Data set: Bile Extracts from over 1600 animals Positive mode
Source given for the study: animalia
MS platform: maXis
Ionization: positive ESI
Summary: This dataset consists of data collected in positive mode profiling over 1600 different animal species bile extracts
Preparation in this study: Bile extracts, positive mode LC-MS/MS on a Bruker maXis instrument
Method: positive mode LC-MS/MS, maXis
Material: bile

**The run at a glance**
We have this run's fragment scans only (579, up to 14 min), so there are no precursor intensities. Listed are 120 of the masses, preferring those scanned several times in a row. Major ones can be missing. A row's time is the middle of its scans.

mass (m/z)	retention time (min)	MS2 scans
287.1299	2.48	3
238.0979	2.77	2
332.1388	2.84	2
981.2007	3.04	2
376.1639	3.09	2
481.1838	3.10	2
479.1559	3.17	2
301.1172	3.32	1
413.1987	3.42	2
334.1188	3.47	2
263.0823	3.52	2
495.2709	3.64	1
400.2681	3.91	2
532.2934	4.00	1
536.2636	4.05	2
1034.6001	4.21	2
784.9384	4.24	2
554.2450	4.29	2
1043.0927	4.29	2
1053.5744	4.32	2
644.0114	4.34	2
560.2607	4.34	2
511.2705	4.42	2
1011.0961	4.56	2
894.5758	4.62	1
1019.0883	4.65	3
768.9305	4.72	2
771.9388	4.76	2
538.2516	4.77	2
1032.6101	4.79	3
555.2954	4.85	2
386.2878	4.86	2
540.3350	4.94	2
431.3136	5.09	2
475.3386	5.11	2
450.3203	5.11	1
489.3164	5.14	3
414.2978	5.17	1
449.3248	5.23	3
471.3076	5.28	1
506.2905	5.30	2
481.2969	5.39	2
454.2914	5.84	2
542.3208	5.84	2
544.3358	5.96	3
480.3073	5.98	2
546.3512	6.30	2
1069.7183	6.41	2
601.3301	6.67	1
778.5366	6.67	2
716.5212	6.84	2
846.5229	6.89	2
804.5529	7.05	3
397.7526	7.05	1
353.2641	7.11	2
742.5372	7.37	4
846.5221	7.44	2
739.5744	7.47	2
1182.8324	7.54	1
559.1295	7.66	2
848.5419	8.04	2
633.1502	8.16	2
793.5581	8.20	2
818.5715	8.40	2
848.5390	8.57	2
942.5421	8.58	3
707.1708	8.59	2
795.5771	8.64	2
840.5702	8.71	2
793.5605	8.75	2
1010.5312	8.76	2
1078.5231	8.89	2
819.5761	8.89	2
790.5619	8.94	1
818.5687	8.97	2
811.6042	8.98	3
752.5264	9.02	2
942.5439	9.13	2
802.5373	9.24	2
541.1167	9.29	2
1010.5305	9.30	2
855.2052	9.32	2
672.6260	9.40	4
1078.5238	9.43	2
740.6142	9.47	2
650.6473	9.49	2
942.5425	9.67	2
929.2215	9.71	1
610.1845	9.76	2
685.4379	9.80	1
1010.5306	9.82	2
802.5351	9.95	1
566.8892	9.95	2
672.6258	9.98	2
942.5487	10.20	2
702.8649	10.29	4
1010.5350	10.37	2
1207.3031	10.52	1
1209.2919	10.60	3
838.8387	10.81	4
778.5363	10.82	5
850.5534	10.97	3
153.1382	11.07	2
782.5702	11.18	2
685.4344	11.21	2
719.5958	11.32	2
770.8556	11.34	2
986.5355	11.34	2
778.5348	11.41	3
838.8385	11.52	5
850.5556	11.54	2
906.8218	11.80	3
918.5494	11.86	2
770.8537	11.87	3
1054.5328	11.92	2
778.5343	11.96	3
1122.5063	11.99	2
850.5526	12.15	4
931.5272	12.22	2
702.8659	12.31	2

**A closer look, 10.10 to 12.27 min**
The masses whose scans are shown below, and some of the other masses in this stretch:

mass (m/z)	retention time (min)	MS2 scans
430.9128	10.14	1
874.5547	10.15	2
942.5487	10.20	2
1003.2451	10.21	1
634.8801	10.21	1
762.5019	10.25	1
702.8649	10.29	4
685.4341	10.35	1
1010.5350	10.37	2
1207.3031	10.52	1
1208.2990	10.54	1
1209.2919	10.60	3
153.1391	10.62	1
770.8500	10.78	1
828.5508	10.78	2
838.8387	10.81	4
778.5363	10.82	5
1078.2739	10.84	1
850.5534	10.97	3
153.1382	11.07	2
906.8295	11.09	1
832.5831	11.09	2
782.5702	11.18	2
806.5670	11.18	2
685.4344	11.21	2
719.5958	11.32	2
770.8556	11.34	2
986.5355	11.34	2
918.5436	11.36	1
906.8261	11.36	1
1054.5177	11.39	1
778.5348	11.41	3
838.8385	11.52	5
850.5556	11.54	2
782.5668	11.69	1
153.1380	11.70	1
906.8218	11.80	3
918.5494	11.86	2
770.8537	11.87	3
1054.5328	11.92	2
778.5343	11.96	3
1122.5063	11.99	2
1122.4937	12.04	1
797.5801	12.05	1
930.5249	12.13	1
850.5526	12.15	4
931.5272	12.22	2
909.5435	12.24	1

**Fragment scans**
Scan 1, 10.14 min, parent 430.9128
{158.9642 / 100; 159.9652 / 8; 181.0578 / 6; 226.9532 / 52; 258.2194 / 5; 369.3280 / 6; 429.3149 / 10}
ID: Likely salt cluster ion. Confidence 0.80.

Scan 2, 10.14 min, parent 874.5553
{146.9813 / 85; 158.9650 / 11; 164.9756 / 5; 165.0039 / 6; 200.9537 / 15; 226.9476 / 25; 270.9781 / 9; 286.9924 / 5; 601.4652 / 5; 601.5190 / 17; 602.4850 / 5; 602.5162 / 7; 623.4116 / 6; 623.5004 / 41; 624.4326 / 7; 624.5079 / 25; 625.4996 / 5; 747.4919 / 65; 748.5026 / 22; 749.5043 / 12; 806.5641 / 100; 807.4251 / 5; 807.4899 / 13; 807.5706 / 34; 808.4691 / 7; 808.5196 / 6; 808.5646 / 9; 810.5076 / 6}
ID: Ion formula probably C47H82NNaO10P+. This ion alone may not settle the call. Confidence 0.84.
Peaks: 200.9537: C4H3NaO6P+; 165.0039: C4H5O7+; 146.9813: C2H5NaO4P+

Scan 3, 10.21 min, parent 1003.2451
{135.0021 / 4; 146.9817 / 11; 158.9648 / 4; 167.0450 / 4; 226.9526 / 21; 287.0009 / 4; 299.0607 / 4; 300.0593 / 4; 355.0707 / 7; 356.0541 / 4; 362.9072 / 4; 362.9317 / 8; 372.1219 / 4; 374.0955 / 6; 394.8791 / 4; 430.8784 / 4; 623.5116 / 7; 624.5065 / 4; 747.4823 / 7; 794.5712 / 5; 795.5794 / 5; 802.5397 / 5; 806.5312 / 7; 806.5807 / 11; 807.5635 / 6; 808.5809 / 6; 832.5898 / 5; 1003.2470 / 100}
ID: Likely siloxane background ion. This scan alone may not settle the call. Confidence 0.93.

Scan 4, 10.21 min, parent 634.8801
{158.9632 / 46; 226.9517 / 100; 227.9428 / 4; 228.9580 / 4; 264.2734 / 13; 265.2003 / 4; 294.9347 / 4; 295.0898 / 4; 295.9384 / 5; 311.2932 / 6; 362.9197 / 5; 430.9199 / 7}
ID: Likely salt cluster ion. Confidence 0.80.

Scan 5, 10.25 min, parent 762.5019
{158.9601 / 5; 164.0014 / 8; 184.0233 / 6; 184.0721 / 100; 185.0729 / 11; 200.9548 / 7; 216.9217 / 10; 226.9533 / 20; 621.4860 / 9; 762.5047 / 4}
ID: Ion formula probably C41H74NNaO8P+. Confidence 0.83. Likely class: Glycerophospholipids. This scan alone may not settle the call.
Peaks: 762.5047: precursor; 200.9548: C4H3NaO6P+; 184.0233: C7H6NO5+

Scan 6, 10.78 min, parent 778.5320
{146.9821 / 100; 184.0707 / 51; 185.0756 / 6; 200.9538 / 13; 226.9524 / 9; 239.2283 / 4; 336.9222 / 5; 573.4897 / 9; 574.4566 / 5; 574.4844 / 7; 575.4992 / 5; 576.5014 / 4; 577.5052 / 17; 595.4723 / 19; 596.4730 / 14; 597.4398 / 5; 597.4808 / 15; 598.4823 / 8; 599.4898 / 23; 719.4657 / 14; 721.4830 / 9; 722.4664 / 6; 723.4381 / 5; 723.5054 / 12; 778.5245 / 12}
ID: Ion formula probably C44H77NO8P+. Confidence 0.66. Likely class: Glycerophospholipids.
Peaks: 722.4664: C40H69NO8P+ (C4H8 lost); 721.4830: C41H70O8P+ (C3H7N lost); 719.4657: C41H68O8P+ (C3H9N lost); 596.4730: C35H67NO4P+; 574.4844: C36H64NO4+; 574.4566: C32H65NO5P+; 573.4897: C37H65O4+; 184.0707: C5H15NO4P+; 146.9821: C4H4O4P+

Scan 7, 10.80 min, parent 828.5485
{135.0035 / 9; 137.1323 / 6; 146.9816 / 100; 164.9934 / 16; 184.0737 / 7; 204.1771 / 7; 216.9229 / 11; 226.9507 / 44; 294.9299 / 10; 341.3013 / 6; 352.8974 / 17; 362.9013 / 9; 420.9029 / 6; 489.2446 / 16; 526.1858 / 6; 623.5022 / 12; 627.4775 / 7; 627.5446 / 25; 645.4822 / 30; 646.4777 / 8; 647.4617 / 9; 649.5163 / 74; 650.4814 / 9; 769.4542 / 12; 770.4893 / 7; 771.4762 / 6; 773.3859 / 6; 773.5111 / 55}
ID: Ion C46H80NNaO8P+, likely [M+Na]+ of C46H80NO8P; structure open. Confidence 0.78. Likely class: Glycerophospholipids. This scan alone may not settle the call.
Peaks: 341.3013: C21H41O3+; 146.9816: C2H5NaO4P+; 137.1323: C10H17+; 135.0035: C5H4NaO3+

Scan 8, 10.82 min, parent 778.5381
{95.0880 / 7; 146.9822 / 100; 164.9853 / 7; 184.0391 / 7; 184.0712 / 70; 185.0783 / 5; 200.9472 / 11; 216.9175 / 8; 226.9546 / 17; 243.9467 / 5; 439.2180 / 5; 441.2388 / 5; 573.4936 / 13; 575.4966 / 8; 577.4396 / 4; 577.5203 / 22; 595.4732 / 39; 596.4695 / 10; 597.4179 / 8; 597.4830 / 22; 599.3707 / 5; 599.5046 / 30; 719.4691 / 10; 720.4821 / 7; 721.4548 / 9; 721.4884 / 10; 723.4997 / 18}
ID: Ion C44H77NO8P+, likely [M+H]+ of C44H76NO8P; structure open. Confidence 0.76.
Peaks: 723.4997: C41H72O8P+ (C3H5N lost); 719.4691: C41H68O8P+ (C3H9N lost); 599.5046: C39H67O4+; 599.3707: C32H56O8P+; 577.5203: C37H69O4+; 441.2388: C23H38O6P+; 185.0783: C9H13O4+; 184.0712: C5H15NO4P+; 184.0391: C11H6NO2+; 146.9822: C4H4O4P+

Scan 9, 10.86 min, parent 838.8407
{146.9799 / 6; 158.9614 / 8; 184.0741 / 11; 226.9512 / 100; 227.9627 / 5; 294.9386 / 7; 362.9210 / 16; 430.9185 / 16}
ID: Likely salt cluster ion. Confidence 0.89.

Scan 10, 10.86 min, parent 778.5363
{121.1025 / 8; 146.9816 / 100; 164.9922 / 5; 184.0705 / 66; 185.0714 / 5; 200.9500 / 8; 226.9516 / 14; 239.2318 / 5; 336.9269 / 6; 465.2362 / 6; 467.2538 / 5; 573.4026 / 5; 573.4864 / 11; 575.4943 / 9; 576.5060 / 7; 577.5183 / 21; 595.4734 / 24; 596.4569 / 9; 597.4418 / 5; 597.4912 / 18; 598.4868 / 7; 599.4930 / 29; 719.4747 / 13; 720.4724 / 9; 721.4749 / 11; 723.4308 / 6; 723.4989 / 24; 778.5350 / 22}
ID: Ion formula C44H77NO8P+; adduct and structure open. This scan alone may not settle the call. Confidence 0.93.
Peaks: 778.5350: precursor; 723.4989: C41H72O8P+ (C3H5N lost); 721.4749: C41H70O8P+ (C3H7N lost); 597.4912: C39H65O4+; 577.5183: C37H69O4+; 573.4864: C37H65O4+; 573.4026: C35H58O4P+; 467.2538: C25H40O6P+; 465.2362: C25H38O6P+; 121.1025: C9H13+

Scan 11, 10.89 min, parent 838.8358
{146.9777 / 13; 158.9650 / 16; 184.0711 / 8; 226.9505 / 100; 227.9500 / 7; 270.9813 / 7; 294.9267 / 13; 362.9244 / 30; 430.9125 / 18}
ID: Likely salt cluster ion. Confidence 0.89.

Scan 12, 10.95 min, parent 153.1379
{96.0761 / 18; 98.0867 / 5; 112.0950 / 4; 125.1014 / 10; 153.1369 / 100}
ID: Ion formula C9H17N2+; adduct and structure open. This scan alone may not settle the call.

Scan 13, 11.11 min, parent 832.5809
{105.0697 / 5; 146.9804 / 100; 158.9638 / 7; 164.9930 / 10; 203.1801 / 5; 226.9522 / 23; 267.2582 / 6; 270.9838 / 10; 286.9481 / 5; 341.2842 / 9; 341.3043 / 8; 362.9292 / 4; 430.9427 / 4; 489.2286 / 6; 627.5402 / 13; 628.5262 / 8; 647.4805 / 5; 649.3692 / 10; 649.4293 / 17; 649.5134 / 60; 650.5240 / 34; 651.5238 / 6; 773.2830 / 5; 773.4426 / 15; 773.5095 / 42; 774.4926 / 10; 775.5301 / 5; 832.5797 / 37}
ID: Ion formula probably C46H84NNaO8P+. Confidence 0.59. Likely class: Glycerophospholipids.
Peaks: 832.5797: precursor; 775.5301: C43H77NaO8P+ (C3H7N lost); 773.5095: C43H75NaO8P+ (C3H9N lost); 341.3043: C21H41O3+; 341.2842: C24H37O+; 203.1801: C15H23+; 146.9804: C2H5NaO4P+; 105.0697: C8H9+

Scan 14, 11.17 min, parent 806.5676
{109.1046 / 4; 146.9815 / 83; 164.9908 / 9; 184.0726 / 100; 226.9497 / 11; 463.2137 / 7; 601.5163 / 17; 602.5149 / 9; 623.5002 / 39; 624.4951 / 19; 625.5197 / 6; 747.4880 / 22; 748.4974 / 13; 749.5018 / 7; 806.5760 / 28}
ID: Ion formula probably C44H82NNaO8P+. Confidence 0.74.
Peaks: 747.4880: C41H73NaO8P+ (C3H9N lost); 164.9908: C2H7NaO5P+; 146.9815: C2H5NaO4P+

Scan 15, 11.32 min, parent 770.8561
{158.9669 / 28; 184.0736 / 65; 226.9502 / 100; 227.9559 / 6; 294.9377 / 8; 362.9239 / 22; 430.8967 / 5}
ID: Likely salt cluster ion. This scan alone may not settle the call. Confidence 0.79.

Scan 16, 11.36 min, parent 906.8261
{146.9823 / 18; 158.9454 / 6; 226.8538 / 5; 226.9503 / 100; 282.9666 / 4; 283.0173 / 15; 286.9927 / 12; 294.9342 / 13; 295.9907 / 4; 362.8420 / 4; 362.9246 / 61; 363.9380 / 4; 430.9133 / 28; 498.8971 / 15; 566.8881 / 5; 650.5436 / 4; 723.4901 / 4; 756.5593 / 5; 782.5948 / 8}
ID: Likely salt cluster ion. Confidence 0.90.

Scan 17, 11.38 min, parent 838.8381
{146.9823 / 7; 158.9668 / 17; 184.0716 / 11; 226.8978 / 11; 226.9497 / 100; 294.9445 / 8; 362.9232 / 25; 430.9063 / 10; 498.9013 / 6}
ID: Likely salt cluster ion. Confidence 0.89.

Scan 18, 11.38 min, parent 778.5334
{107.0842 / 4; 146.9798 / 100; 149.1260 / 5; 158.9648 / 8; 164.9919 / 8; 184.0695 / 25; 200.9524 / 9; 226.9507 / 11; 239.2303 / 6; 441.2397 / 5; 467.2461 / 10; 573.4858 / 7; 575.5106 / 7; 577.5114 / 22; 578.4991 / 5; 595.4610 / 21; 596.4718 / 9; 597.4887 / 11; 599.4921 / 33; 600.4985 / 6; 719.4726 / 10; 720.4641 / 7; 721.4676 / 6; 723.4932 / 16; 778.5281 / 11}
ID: Ion formula probably C44H77NO8P+. This scan alone may not settle the call.

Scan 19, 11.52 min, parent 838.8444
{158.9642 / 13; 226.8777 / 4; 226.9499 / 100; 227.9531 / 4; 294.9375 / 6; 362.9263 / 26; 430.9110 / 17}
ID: Likely salt cluster ion. Confidence 0.89.

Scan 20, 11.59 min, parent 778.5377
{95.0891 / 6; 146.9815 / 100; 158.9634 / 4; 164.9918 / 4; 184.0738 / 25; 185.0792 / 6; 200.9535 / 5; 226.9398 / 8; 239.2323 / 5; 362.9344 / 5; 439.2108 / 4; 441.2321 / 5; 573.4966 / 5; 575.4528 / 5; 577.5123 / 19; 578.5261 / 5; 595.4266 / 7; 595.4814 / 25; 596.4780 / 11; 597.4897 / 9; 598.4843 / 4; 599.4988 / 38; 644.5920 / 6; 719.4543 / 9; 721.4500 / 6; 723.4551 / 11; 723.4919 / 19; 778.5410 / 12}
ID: Ion formula C44H77NO8P+; adduct and structure open. Confidence 0.91. Likely class: Glycerophospholipids. This scan alone may not settle the call.
Peaks: 778.5410: precursor; 723.4919: C41H72O8P+ (C3H5N lost); 595.4266: C31H64O8P+

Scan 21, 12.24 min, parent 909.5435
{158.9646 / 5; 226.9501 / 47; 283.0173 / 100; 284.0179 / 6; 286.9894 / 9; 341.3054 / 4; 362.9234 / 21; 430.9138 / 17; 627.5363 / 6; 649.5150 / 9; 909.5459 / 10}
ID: Lipid PI 38:4 (C47H83O13P, [M+Na]+); chains and positions are not fixed. Confidence 0.90.
Peaks: 909.5459: precursor; 341.3054: C21H41O3+

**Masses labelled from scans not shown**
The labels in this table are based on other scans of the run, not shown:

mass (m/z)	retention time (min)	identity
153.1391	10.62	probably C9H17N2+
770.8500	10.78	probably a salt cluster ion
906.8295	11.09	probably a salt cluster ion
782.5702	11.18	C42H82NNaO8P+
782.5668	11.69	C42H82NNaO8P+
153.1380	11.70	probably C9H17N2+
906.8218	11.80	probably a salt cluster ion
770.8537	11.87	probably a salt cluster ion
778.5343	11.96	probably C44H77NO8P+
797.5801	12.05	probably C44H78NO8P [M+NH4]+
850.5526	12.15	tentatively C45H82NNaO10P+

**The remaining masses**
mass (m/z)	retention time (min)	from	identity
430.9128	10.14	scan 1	probably a salt cluster ion
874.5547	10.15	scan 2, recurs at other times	tentatively C47H82NNaO10P+ (perhaps background, or a peak's tail)
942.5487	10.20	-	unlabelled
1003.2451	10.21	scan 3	probably a siloxane background ion
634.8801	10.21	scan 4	probably a salt cluster ion
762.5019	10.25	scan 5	tentatively C41H74NNaO8P+
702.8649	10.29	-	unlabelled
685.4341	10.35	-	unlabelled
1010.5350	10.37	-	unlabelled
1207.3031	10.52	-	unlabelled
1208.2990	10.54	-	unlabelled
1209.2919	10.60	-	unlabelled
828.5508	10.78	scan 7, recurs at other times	probably C46H80NO8P [M+Na]+ (perhaps background, or a peak's tail)
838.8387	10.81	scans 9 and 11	probably a salt cluster ion
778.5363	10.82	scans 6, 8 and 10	probably C44H76NO8P [M+H]+
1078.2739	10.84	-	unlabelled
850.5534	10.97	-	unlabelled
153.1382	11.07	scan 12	probably C9H17N2+
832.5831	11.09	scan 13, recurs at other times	tentatively C46H84NNaO8P+ (perhaps background, or a peak's tail)
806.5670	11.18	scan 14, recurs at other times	tentatively C44H82NNaO8P+ (perhaps background, or a peak's tail)
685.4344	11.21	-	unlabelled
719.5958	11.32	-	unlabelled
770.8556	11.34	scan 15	probably a salt cluster ion
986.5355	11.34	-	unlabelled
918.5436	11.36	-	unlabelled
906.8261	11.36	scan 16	probably a salt cluster ion
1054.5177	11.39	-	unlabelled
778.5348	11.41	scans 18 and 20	tentatively C44H77NO8P+
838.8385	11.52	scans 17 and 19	probably a salt cluster ion
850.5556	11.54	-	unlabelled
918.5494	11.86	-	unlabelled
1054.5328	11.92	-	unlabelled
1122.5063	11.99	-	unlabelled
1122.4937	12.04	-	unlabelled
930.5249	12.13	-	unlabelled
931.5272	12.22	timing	probably [M+2Na-H]+ of the molecule that gives 909.5435 (PI 38:4)
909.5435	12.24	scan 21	PI 38:4, C47H83O13P [M+Na]+

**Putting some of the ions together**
- At 12.24 min, 2 masses probably come from one molecule, PI 38:4 (C47H83O13P): 909.5435 [M+Na]+ and 931.5272 [M+2Na-H]+.